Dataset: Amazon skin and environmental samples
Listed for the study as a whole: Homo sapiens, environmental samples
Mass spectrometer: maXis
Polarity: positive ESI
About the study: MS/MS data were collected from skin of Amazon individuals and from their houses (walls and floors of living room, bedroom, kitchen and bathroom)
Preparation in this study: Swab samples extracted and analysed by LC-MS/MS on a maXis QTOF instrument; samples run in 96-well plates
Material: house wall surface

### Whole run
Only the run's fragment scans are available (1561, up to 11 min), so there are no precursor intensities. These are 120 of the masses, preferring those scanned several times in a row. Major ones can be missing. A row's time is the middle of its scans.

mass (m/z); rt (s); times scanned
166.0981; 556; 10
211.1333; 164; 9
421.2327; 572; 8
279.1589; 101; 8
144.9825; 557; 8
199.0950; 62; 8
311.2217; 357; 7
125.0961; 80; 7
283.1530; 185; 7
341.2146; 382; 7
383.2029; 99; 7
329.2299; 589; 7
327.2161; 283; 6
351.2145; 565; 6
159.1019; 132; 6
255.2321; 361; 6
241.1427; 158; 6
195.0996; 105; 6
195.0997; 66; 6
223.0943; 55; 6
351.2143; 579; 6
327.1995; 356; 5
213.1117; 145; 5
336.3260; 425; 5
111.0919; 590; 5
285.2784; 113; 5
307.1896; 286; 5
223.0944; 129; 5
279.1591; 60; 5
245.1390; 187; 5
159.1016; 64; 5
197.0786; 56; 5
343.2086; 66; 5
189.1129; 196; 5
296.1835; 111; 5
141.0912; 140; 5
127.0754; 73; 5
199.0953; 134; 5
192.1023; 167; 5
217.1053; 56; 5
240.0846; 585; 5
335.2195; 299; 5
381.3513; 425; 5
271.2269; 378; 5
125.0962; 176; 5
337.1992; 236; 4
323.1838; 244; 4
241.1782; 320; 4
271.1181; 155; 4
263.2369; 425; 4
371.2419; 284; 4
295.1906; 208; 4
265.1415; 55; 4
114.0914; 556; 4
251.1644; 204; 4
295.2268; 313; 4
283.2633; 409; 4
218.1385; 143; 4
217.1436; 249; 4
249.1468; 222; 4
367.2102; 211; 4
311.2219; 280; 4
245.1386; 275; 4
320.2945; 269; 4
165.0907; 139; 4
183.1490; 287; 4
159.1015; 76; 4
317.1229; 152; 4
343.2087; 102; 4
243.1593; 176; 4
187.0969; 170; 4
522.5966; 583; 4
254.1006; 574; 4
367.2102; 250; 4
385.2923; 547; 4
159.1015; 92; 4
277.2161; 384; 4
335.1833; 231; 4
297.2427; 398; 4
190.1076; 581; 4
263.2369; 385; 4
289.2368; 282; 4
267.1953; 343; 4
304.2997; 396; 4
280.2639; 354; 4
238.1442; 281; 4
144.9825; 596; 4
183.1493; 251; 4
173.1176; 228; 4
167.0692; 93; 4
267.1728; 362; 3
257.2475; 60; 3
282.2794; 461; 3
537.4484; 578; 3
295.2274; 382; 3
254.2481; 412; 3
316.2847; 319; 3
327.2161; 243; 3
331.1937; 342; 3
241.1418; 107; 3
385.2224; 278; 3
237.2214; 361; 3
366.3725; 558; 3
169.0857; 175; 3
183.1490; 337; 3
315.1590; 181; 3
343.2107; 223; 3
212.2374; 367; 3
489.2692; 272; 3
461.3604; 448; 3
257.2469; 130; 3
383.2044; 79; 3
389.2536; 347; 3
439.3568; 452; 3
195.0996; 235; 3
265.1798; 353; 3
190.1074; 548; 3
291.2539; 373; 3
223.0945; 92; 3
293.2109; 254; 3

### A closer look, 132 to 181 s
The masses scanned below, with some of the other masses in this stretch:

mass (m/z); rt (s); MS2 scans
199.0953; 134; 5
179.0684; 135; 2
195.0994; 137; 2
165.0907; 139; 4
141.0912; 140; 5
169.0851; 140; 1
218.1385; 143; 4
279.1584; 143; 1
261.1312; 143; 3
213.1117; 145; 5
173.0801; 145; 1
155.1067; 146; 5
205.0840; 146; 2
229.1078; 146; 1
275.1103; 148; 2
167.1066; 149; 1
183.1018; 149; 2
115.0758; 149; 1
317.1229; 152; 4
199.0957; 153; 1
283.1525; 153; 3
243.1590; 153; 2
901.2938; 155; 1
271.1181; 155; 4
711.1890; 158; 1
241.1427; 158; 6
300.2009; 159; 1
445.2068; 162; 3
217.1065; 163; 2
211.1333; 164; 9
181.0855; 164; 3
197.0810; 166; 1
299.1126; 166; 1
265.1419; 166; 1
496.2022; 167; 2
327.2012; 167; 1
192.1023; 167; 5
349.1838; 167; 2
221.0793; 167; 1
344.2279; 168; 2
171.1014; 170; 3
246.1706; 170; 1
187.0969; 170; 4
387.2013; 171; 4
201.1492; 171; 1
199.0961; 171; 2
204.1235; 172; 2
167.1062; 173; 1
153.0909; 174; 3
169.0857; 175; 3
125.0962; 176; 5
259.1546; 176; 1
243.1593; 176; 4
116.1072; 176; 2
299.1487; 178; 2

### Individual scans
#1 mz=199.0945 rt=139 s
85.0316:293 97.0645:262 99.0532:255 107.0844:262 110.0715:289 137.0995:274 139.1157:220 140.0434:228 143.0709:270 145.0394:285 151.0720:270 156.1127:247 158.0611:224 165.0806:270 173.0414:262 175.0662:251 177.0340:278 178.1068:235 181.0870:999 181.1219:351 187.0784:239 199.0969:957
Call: Small ions: 143.0709 C7H11O3+. No formula scored well. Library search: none.

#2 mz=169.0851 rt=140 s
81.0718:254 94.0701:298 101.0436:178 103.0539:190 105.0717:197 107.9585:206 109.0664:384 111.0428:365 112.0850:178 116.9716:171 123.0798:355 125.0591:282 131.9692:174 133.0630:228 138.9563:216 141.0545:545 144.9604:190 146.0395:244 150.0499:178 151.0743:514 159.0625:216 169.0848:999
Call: Ion formula C9H13O3+; adduct and structure open. A better scan would help confirm this.

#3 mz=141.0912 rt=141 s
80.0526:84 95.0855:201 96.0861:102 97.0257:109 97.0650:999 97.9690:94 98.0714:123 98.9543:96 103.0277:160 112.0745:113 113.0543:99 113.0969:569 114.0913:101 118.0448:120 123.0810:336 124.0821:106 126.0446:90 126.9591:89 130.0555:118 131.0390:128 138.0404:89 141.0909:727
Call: Ion formula C8H13O2+; adduct and structure open. A better scan would help confirm this.
Assigned peaks:
- 95.0855: C7H11+ (loss of CH2O2)
- 97.0650: C6H9O+ (loss of C2H4O)
- 113.0969: C7H13O+ (loss of CO)
- 123.0810: C8H11O+ (loss of H2O)
- 141.0909: precursor

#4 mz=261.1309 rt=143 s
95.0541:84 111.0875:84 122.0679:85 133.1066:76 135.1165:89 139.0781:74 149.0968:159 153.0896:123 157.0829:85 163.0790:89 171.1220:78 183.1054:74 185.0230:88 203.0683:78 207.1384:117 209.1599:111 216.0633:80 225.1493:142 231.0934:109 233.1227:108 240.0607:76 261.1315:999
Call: Tentative composition C10H22NaO6+. Another ion of the same compound would help confirm this.

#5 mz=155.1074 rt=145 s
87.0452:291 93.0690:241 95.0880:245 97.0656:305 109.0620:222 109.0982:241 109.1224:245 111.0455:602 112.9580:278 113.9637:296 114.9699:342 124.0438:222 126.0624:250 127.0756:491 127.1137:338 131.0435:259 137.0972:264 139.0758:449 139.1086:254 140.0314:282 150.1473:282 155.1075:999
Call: Ion formula C9H15O2+; adduct and structure open.

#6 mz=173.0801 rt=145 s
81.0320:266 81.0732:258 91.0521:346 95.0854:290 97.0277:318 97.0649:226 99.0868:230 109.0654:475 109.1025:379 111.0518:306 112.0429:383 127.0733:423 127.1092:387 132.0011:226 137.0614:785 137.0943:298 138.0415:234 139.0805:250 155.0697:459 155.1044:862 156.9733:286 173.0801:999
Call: Ion formula C8H13O4+; adduct and structure open. A better scan would help confirm this.

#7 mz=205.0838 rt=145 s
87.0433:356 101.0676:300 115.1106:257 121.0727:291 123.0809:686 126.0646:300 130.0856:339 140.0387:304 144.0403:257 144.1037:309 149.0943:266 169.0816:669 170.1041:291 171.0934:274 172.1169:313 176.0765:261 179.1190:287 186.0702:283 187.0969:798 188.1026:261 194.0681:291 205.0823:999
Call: Tentative composition C10H14NaO3+. A better scan would help confirm this. Much of the strong signal is not assigned to this ion.

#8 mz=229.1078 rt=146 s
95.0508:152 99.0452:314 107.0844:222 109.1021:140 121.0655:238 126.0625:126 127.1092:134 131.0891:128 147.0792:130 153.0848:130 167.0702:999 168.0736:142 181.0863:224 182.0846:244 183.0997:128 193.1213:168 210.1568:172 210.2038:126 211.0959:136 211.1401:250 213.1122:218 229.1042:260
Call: Likely formula C11H16O5 ([M+H]+, ion C11H17O5+).

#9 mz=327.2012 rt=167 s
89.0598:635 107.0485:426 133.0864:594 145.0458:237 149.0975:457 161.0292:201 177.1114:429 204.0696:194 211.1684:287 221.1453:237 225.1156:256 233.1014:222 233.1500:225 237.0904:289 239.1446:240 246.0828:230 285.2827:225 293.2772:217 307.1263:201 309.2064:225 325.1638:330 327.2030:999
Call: [M+H]+ of C14H30O8; best candidate, uncertain: heptaethylene glycol, OCCOCCOCCOCCOCCOCCOCCO. Much of the strong signal is not assigned to this ion.

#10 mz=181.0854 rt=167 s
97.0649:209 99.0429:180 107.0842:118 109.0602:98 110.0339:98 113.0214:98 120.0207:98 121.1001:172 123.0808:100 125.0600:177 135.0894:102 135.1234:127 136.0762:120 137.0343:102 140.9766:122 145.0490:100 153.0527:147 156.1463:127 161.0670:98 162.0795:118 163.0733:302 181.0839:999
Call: Neutral losses: C2H4 to 153.0527, C5H8 to 113.0214, C2H2O3 to 107.0842. Small ions: 136.0762 C8H10NO+, 125.0600 C7H9O2+, 123.0808 C8H11O+, 110.0339 C4H4N3O+. No formula scored well. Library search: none.

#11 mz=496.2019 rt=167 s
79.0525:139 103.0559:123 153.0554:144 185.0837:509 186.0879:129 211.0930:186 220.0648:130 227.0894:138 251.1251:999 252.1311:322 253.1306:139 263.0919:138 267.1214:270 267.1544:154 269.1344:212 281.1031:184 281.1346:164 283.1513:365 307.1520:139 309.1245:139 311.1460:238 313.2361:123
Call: Ion formula C20H34NO13+; adduct and structure open. A better scan would help confirm this.

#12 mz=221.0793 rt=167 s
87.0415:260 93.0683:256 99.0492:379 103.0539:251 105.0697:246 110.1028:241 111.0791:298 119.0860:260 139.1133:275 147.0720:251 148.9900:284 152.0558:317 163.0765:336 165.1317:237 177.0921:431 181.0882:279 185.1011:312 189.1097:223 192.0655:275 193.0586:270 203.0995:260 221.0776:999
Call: Ion formula C10H14NaO4+; adduct and structure open. Another ion of the same compound would help confirm this.

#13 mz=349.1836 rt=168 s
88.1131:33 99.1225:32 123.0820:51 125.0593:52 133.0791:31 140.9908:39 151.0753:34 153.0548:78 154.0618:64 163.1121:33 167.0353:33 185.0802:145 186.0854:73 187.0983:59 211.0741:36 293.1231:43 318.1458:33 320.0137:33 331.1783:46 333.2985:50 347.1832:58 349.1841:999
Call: Comes out with scan 9, and the two masses fit one molecule, C14H30O8, as [M+H]+ there and [M+Na]+ here. That would make the ion C14H30NaO8+.

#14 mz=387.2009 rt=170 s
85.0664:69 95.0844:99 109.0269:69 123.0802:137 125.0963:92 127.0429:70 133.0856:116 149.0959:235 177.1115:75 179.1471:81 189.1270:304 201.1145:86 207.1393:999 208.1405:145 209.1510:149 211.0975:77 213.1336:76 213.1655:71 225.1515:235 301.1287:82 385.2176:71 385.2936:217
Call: Likely formula C19H30O8 ([M+H]+, ion C19H31O8+). Likely class: Fatty Acyls.
Assigned peaks:
- 123.0802: C8H11O+
- 125.0963: C8H13O+
- 133.0856: C6H13O3+
- 149.0959: C10H13O+
- 177.1115: C8H17O4+
- 189.1270: C13H17O+ (loss of C6H14O7)
- 207.1393: C13H19O2+ (loss of C6H12O6)
- 211.0975: C11H15O4+ (loss of C8H16O4)
- 301.1287: C14H21O7+ (loss of C5H10O)
Structure candidates for C19H30O8 [M+H]+, most likely first:
- Apocynoside I, CC(O)C=CC1C(COC2OC(CO)C(O)C(O)C2O)=CC(=O)CC1(C)C (0.05)
- Macarangioside D, CC(C=CC1C(CO)=CC(=O)CC1(C)C)OC1OC(CO)C(O)C(O)C1O (0.04)
- CC1=CC(=O)CC(C)(C)C1=CC(O)C(C)OC1OC(CO)C(O)C(O)C1O (0.03)
- none of these (0.88)

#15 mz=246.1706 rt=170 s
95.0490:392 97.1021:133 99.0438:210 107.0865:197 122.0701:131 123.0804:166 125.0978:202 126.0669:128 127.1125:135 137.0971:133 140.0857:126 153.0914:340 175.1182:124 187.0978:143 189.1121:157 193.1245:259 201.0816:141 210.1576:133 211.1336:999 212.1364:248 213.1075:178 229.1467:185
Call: Ion formula C12H24NO4+; adduct and structure open.

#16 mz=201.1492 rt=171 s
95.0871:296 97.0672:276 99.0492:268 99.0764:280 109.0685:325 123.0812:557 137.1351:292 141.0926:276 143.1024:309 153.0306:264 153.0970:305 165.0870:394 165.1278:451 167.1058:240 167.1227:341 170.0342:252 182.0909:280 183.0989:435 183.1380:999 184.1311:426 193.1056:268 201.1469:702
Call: Neutral losses: H2O to 183.1380, 2 H2O to 165.1278. No formula scored well. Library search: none.

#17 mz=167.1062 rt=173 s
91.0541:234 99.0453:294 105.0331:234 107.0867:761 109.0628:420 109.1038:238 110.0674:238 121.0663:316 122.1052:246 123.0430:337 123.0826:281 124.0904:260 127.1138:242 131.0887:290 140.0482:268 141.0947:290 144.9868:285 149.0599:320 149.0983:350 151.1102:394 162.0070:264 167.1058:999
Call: Ion formula C10H15O2+; adduct and structure open. A better scan would help confirm this.

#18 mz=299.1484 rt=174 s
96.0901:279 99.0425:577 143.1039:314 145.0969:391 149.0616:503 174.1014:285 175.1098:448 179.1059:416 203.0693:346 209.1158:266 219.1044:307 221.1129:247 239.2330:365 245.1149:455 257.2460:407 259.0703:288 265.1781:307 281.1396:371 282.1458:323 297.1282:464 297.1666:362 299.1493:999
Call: Tentative composition C15H23O6+. A better scan would help confirm this. Much of the strong signal is not assigned to this ion.

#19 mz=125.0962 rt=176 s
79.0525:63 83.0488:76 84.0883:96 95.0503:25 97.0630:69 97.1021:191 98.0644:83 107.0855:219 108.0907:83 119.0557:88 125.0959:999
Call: Ion formula C8H13O+; adduct and structure open. A better scan would help confirm this.

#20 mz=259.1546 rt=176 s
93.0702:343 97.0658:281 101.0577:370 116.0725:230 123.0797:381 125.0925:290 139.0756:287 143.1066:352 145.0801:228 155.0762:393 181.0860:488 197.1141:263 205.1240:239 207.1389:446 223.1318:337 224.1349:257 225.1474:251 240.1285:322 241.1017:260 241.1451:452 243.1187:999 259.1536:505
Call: Tentative composition C13H23O5+. A better scan would help confirm this. Much of the strong signal is not assigned to this ion.

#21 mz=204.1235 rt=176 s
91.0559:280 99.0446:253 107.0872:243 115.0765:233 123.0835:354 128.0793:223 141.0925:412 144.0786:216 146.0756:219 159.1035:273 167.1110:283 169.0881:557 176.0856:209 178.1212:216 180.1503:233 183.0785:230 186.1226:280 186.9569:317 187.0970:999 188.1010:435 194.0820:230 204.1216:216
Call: Tentative composition C9H18NO4+. Much of the strong signal is not assigned to this ion.

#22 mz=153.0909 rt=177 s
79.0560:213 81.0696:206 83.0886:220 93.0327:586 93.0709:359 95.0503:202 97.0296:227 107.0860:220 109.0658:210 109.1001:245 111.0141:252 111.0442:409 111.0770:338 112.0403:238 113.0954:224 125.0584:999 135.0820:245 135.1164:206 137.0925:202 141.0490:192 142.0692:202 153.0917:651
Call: Ion formula C9H13O2+; adduct and structure open.

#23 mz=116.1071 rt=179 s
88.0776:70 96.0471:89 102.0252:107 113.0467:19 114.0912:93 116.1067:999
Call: Ion formula C6H14NO+; adduct and structure open.

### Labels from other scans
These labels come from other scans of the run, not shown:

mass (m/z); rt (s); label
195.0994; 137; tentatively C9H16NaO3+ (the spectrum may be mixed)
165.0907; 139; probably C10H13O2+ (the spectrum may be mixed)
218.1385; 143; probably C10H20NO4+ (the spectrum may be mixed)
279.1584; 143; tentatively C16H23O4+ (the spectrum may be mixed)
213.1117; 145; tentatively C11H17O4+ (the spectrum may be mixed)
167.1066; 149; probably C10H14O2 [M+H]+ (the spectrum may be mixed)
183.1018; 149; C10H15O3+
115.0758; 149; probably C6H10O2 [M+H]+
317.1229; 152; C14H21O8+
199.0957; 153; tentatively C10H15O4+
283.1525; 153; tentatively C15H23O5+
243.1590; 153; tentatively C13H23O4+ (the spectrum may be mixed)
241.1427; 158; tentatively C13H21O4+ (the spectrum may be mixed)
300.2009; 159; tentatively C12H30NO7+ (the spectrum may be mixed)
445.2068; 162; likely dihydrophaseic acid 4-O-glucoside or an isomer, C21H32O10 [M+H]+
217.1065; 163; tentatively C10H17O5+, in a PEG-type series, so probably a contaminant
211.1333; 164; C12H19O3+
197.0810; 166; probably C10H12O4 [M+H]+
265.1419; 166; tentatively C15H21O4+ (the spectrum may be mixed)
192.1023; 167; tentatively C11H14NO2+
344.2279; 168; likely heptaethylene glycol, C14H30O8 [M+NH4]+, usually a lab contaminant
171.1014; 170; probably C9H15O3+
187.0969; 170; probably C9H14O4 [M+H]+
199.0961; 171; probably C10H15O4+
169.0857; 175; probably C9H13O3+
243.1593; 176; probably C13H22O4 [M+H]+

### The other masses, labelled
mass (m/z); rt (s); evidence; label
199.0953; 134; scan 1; unknown
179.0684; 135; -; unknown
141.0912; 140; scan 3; probably C8H13O2+
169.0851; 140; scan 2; probably C9H13O3+
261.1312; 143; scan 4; tentatively C10H22NaO6+, in a PEG-type series, so probably a contaminant
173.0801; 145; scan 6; probably C8H13O4+, in a PEG-type series, so probably a contaminant
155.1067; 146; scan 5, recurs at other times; probably C9H15O2+ (perhaps background, or a peak's tail)
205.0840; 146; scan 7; tentatively C10H14NaO3+ (the spectrum may be mixed)
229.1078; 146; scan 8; probably C11H16O5 [M+H]+
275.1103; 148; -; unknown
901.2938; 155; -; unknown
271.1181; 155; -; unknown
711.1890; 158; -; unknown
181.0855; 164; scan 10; unknown
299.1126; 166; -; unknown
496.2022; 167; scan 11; probably C20H34NO13+
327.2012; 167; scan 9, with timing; probably [M+H]+ of the molecule that gives 344.2279 (likely heptaethylene glycol), usually a lab contaminant
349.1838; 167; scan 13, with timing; probably [M+Na]+ of the molecule that gives 344.2279 (likely heptaethylene glycol), usually a lab contaminant
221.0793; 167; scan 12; probably C10H14NaO4+
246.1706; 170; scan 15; probably C12H24NO4+
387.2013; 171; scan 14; probably C19H30O8 [M+H]+
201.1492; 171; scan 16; unknown
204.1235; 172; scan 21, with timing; probably [M+NH4]+ of the molecule that gives 187.0969 (C9H14O4)
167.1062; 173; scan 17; probably C10H15O2+
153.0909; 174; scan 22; probably C9H13O2+
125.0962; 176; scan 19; probably C8H13O+
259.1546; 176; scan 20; tentatively C13H23O5+ (the spectrum may be mixed)
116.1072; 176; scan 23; probably C6H14NO+
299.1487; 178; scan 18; tentatively C15H23O6+ (the spectrum may be mixed)

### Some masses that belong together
- At 168 s, 3 masses probably come from one molecule, likely heptaethylene glycol (C14H30O8), usually a lab contaminant: 344.2279 [M+NH4]+, 327.2012 [M+H]+ and 349.1838 [M+Na]+.
- At 170 s, 2 masses probably come from one molecule, C9H14O4: 187.0969 [M+H]+ and 204.1235 [M+NH4]+.